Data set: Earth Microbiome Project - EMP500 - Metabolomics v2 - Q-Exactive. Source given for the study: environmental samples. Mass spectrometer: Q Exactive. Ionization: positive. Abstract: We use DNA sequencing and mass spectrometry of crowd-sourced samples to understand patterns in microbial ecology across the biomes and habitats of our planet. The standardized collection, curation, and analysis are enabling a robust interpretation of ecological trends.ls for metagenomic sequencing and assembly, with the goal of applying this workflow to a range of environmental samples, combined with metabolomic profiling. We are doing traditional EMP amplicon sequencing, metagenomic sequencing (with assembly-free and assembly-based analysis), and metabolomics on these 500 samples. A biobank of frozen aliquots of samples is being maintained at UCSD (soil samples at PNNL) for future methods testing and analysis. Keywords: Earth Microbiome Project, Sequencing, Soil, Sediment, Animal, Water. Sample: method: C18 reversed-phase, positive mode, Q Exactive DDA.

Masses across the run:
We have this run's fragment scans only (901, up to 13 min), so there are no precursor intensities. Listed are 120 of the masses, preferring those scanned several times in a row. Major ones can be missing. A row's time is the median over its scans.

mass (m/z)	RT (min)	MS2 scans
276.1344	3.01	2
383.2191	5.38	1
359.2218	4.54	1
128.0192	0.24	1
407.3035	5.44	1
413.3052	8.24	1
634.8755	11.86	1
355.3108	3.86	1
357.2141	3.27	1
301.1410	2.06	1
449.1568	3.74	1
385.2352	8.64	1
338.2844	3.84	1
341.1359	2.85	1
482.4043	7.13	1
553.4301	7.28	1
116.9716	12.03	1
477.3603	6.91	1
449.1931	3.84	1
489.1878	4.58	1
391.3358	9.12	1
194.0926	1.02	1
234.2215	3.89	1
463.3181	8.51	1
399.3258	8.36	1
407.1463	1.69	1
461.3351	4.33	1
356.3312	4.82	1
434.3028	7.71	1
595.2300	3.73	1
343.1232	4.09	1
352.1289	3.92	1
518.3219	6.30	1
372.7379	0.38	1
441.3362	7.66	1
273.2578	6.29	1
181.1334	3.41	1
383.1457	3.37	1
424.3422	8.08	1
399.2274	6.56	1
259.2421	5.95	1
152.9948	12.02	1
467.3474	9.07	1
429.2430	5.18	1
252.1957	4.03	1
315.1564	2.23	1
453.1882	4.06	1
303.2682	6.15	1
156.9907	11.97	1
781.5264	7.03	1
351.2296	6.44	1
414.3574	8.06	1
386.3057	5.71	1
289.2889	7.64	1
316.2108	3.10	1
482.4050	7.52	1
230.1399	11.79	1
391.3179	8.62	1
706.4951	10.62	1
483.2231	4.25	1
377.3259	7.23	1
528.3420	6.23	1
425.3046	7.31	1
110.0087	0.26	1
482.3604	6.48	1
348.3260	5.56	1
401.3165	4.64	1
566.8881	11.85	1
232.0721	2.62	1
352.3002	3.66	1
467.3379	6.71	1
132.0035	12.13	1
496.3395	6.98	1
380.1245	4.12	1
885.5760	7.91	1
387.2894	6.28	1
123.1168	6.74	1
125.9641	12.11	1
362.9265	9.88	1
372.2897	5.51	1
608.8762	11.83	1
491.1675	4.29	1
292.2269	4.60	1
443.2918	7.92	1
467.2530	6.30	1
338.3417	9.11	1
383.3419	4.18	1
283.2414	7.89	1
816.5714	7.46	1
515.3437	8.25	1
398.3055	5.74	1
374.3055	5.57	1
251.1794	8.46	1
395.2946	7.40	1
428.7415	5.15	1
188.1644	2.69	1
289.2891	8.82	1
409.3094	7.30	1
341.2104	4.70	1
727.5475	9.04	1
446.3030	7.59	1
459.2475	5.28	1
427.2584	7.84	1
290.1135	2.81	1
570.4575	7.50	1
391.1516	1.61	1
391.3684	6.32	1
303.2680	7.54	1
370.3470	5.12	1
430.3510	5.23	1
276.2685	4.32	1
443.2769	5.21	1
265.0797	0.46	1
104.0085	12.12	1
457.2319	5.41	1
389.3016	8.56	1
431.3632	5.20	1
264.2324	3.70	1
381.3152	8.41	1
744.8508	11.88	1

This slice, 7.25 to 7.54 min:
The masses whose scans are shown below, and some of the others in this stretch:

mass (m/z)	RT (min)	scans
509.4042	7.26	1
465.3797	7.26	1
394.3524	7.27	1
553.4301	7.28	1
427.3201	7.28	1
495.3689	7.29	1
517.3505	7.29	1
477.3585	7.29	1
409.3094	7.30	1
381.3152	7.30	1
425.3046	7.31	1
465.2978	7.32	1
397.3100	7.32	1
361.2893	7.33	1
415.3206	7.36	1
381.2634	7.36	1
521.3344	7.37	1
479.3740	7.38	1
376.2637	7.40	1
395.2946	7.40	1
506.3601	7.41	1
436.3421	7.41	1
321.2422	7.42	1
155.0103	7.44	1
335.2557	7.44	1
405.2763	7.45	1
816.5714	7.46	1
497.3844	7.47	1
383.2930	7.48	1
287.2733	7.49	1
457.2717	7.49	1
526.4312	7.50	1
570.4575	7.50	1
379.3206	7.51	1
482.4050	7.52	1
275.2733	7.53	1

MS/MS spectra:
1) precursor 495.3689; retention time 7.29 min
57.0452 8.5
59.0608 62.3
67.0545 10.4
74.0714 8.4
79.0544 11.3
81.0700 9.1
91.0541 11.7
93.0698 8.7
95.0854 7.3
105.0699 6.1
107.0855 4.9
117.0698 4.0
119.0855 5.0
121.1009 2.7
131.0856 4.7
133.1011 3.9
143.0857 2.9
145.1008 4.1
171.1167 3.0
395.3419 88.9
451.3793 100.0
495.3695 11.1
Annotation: Neutral losses: CO2 to 451.3793. Low-mass fragments fit 91.0541 C7H7+, 81.0700 C6H9+, 79.0544 C6H7+, 67.0545 C5H7+, 59.0608 C2H7N2+. Formula candidates: C30H47N4O2+ 0.21.

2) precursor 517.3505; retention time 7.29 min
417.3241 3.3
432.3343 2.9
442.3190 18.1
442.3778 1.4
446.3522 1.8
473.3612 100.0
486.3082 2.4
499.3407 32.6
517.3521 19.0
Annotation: Neutral losses: H2O to 499.3407, CO2 to 473.3612. Best ion formula, uncertain: C29H50NaO6+. This ion alone may not settle the call.

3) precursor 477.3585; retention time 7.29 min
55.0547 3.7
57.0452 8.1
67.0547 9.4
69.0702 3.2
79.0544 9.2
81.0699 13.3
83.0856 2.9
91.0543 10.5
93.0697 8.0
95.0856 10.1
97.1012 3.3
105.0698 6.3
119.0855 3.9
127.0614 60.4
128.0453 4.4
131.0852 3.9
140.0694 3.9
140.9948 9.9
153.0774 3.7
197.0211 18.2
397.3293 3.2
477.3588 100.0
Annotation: Best ion formula, uncertain: C29H49O5+. This ion alone may not settle the call.

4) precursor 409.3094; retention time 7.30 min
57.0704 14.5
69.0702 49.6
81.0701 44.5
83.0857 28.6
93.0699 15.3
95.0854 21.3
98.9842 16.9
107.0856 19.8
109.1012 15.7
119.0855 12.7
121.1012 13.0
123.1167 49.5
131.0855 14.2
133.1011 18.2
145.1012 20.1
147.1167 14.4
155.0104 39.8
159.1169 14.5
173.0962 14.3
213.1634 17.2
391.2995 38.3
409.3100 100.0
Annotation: Neutral losses: H2O to 391.2995. The ion is C28H41O2+. A better scan would help confirm this.

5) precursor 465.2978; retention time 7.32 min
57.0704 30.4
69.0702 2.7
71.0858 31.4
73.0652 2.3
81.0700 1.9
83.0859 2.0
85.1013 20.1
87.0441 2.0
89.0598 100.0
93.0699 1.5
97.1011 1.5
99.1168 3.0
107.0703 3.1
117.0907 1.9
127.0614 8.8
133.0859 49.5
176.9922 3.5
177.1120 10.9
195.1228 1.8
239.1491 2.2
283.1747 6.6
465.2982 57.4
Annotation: The ion is C28H42NaO4+. This ion alone may not settle the call.

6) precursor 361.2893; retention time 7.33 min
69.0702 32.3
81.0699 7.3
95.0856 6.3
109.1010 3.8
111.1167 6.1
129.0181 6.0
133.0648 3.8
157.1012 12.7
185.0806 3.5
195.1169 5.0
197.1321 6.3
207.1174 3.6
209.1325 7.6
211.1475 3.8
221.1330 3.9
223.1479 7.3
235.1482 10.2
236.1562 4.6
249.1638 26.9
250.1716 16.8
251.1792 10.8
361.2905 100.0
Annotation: Best ion formula, uncertain: C27H37+.

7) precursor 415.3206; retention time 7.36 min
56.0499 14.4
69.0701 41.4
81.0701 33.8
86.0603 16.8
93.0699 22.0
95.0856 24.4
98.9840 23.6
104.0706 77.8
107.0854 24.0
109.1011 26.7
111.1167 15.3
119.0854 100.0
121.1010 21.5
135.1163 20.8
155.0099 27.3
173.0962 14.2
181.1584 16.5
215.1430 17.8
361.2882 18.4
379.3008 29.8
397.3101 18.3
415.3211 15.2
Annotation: Neutral losses: H2O to 397.3101, 3 H2O to 361.2882. Ion C27H43O3+, likely [M+H]+ of C27H42O3; structure open. Class: Steroids and steroid derivatives.
Structure candidates, most likely first: CC(C)=CCCC(C)C1CCC2C1(C)CCC1C23C=CC2(CC(O)CCC12C)OO3 as [M+H]+ (44%); CC1=C(C=CC2=CCCC3(C)C2CCC3C(C)CCCC(C)(C)O)CC(O)CC1=O as [M+H]+ (6%); Calcitetrol, C=C1C(=CC=C2CCCC3(C)C2CCC3C(C)CCC(O)C(C)(C)O)CC(O)CC1O as [M+H-H2O]+ (4%); none of these (46%)

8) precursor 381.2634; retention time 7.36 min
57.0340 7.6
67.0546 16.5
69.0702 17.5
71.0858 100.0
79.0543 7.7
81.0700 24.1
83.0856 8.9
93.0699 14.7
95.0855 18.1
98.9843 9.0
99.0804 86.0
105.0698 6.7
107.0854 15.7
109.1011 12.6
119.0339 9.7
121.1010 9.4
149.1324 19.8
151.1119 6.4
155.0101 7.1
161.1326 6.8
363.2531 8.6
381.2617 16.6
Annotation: The ion is C22H37O5+.

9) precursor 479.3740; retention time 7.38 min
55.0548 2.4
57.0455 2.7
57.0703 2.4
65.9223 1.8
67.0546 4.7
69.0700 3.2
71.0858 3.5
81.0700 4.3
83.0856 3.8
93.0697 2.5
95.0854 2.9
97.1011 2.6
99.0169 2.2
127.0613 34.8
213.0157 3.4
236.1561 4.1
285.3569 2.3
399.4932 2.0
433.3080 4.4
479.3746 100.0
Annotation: Low-mass fragments fit 83.0856 C6H11+, 81.0700 C6H9+, 71.0858 C5H11+, 69.0700 C5H9+, 67.0546 C5H7+. Formula candidates: C30H47N4O+ 0.56. The first would be C30H46N4O as [M+H]+.

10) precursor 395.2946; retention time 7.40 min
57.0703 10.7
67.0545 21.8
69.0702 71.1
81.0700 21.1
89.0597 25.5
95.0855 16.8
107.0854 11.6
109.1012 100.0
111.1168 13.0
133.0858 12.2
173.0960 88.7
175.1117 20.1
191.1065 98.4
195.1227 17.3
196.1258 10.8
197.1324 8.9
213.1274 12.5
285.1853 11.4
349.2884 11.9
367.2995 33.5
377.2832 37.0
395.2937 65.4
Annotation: Neutral losses: H2O to 377.2832, CO to 367.2995, CH2O2 to 349.2884. Ion C27H39O2+, likely [M+H-2H2O]+ of C27H42O4; structure open.

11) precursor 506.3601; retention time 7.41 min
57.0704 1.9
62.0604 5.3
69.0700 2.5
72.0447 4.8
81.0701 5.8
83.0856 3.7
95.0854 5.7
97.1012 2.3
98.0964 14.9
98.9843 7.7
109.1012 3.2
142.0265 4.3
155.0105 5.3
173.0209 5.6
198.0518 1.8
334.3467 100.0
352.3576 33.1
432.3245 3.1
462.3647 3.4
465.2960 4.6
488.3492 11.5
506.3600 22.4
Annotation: Neutral losses: H2O to 488.3492. Tentatively the lipid LPE O-21:2 (C26H52NO6P, [M+H]+).

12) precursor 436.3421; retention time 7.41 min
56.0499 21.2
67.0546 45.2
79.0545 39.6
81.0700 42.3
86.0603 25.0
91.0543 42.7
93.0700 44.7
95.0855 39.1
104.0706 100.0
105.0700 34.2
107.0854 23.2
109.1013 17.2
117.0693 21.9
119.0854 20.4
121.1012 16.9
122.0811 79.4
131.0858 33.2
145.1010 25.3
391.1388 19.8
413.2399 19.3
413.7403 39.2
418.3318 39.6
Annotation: Ion C26H46NO4+, likely [M+H]+ of C26H45NO4; structure open.

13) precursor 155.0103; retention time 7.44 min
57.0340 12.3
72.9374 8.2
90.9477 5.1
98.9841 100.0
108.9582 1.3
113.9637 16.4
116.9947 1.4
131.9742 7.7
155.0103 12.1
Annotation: Assigned ions: 98.9841 H4O4P+, 57.0340 C3H5O+. The ion is C3H8O5P+. Possibly formed in the source.

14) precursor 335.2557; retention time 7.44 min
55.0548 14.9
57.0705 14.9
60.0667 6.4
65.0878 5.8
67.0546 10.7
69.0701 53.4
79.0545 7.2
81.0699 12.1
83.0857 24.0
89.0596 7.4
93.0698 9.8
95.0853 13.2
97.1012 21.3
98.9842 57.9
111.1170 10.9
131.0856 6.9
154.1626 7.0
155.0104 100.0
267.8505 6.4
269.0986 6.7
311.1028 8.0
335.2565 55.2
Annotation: The ion is C19H36NaO3+. Class: Fatty Acyls. This ion alone may not settle the call.

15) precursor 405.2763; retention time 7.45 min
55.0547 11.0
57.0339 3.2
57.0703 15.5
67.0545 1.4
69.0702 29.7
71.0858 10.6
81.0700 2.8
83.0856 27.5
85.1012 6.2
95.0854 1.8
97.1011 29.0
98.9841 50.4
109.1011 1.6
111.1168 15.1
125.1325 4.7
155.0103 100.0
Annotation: Best ion formula, uncertain: C21H42O5P+.
Structure candidates for C21H41O5P [M+H]+, most likely first: 1-o-(9z-octadecenyl)-glycero-2,3-cyclic-phosphate, CCCCCCCCC=CCCCCCCCCOCC1COP(=O)(O)O1 (19%); none of these (81%)

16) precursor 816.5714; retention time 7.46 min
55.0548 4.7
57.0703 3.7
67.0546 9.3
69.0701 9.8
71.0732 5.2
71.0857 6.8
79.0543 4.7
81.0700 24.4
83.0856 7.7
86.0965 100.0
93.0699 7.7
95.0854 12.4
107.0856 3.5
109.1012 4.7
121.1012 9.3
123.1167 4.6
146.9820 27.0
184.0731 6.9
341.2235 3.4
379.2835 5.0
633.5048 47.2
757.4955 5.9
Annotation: Assigned ions: 633.5048 C37H70NaO6+, 86.0965 C5H12N+. Level 4: C42H84NO10P | [M+Na]+.

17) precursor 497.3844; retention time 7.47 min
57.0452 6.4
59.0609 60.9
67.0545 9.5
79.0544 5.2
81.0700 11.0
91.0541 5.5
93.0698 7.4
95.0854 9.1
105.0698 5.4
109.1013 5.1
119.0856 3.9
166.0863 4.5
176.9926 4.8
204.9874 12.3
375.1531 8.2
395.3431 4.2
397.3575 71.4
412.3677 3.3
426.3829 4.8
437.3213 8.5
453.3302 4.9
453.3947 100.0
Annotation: Neutral losses: CO2 to 453.3947. Low-mass fragments fit 95.0854 C7H11+, 93.0698 C7H9+, 81.0700 C6H9+, 67.0545 C5H7+, 59.0609 C2H7N2+. Formula candidates: C30H49N4O2+ 0.13.

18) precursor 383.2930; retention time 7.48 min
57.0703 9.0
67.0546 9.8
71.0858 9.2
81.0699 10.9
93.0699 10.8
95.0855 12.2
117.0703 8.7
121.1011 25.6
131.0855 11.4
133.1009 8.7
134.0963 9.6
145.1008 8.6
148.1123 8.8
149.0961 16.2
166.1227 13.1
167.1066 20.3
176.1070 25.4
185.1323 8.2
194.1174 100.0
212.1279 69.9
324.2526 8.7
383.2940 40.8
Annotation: Best ion formula, uncertain: C26H39O2+. A better scan would help confirm this. Much of the strong signal is not assigned to this ion.

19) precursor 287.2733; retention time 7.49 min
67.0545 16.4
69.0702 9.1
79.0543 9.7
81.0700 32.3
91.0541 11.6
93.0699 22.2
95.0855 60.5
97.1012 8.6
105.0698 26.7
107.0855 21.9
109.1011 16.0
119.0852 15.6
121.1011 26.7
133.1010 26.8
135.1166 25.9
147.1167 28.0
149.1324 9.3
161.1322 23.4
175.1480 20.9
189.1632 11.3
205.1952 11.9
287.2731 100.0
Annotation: Assigned product ions: 147.1167 C11H15+, 95.0855 C7H11+, 81.0700 C6H9+. The ion is C21H35+.

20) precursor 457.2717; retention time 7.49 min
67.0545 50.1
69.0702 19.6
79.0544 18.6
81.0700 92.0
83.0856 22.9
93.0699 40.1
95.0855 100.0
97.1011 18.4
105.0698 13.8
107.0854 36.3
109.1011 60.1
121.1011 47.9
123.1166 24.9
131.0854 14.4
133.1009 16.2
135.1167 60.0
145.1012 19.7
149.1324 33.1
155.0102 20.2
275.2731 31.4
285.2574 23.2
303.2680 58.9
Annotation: Best ion formula, uncertain: C26H42KO4+. This ion alone may not settle the call.

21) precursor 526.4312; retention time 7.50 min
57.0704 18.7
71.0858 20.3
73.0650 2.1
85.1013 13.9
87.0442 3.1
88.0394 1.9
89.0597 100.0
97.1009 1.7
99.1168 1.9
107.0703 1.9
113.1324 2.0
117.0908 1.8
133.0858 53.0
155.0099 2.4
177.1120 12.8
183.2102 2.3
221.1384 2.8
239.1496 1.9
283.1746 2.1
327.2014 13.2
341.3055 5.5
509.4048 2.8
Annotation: [M+NH4]+ of C27H56O8; a weak lead is CCCCCCCCCCCCCOCCOCCOCCOCCOCCOCCOCCO or something close to it.

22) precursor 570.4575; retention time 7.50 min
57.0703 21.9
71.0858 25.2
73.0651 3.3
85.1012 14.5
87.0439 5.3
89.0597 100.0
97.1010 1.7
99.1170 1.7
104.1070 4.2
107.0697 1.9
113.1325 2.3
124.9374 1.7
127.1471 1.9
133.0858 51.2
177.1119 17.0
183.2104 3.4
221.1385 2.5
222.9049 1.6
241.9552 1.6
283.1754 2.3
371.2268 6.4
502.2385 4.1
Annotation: [M+NH4]+ of C29H60O9; a weak lead is CCCCCCCCCCCCCOCCOCCOCCOCCOCCOCCOCCOCCO or something close to it. Class: Organooxygen compounds.
Structure candidates for C29H60O9 [M+NH4]+, most likely first: CCCCCCCCCCCCCOCCOCCOCCOCCOCCOCCOCCOCCO (41%); CC(C)CCCCCCCCCCOCCOCCOCCOCCOCCOCCOCCOCCO (10%); none of these (49%)

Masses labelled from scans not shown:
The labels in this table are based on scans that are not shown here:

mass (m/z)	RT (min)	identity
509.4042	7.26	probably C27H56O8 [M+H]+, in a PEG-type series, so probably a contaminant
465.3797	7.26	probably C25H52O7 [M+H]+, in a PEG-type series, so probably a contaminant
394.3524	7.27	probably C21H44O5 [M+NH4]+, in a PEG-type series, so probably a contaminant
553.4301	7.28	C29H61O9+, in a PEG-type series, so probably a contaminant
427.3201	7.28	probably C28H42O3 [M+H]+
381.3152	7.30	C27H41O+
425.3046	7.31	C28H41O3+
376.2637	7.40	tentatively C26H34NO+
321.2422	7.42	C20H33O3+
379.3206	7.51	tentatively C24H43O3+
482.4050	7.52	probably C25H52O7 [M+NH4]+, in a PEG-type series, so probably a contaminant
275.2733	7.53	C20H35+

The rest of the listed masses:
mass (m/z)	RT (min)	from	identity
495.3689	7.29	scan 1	unlabelled
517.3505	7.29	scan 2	tentatively C29H50NaO6+
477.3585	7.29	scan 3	tentatively C29H49O5+
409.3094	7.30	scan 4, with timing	probably [M+H-H2O]+ of the molecule that gives 427.3201 (C28H42O3)
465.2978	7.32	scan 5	probably C28H42NaO4+
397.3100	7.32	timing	probably [M+H-H2O]+ of the molecule that gives 415.3206 (C27H42O3)
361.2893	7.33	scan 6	tentatively C27H37+
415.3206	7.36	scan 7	probably C27H42O3 [M+H]+
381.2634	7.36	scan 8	C22H37O5+
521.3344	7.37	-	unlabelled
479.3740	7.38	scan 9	unlabelled
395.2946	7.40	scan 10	probably C27H42O4 [M+H-2H2O]+
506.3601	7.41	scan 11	tentatively LPE O-21:2, C26H52NO6P [M+H]+
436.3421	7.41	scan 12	probably C26H45NO4 [M+H]+
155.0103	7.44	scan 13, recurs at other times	C3H8O5P+ (perhaps background, or a peak's tail)
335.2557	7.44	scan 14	probably C19H36NaO3+
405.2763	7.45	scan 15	tentatively C21H42O5P+
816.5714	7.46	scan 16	probably C42H84NO10P [M+Na]+
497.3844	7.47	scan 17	unlabelled
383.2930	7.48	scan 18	tentatively C26H39O2+ (the spectrum may be mixed)
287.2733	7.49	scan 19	C21H35+
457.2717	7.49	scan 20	tentatively C26H42KO4+
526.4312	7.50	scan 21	tentatively CCCCCCCCCCCCCOCCOCCOCCOCCOCCOCCOCCO or an isomer, C27H56O8 [M+NH4]+, usually a lab contaminant
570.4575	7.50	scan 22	tentatively CCCCCCCCCCCCCOCCOCCOCCOCCOCCOCCOCCOCCO or an isomer, C29H60O9 [M+NH4]+, usually a lab contaminant

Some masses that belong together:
- At 7.28 min, 2 masses probably come from one molecule, C28H42O3: 427.3201 [M+H]+ and 409.3094 [M+H-H2O]+.
- At 7.36 min, 2 masses probably come from one molecule, C27H42O3: 415.3206 [M+H]+ and 397.3100 [M+H-H2O]+.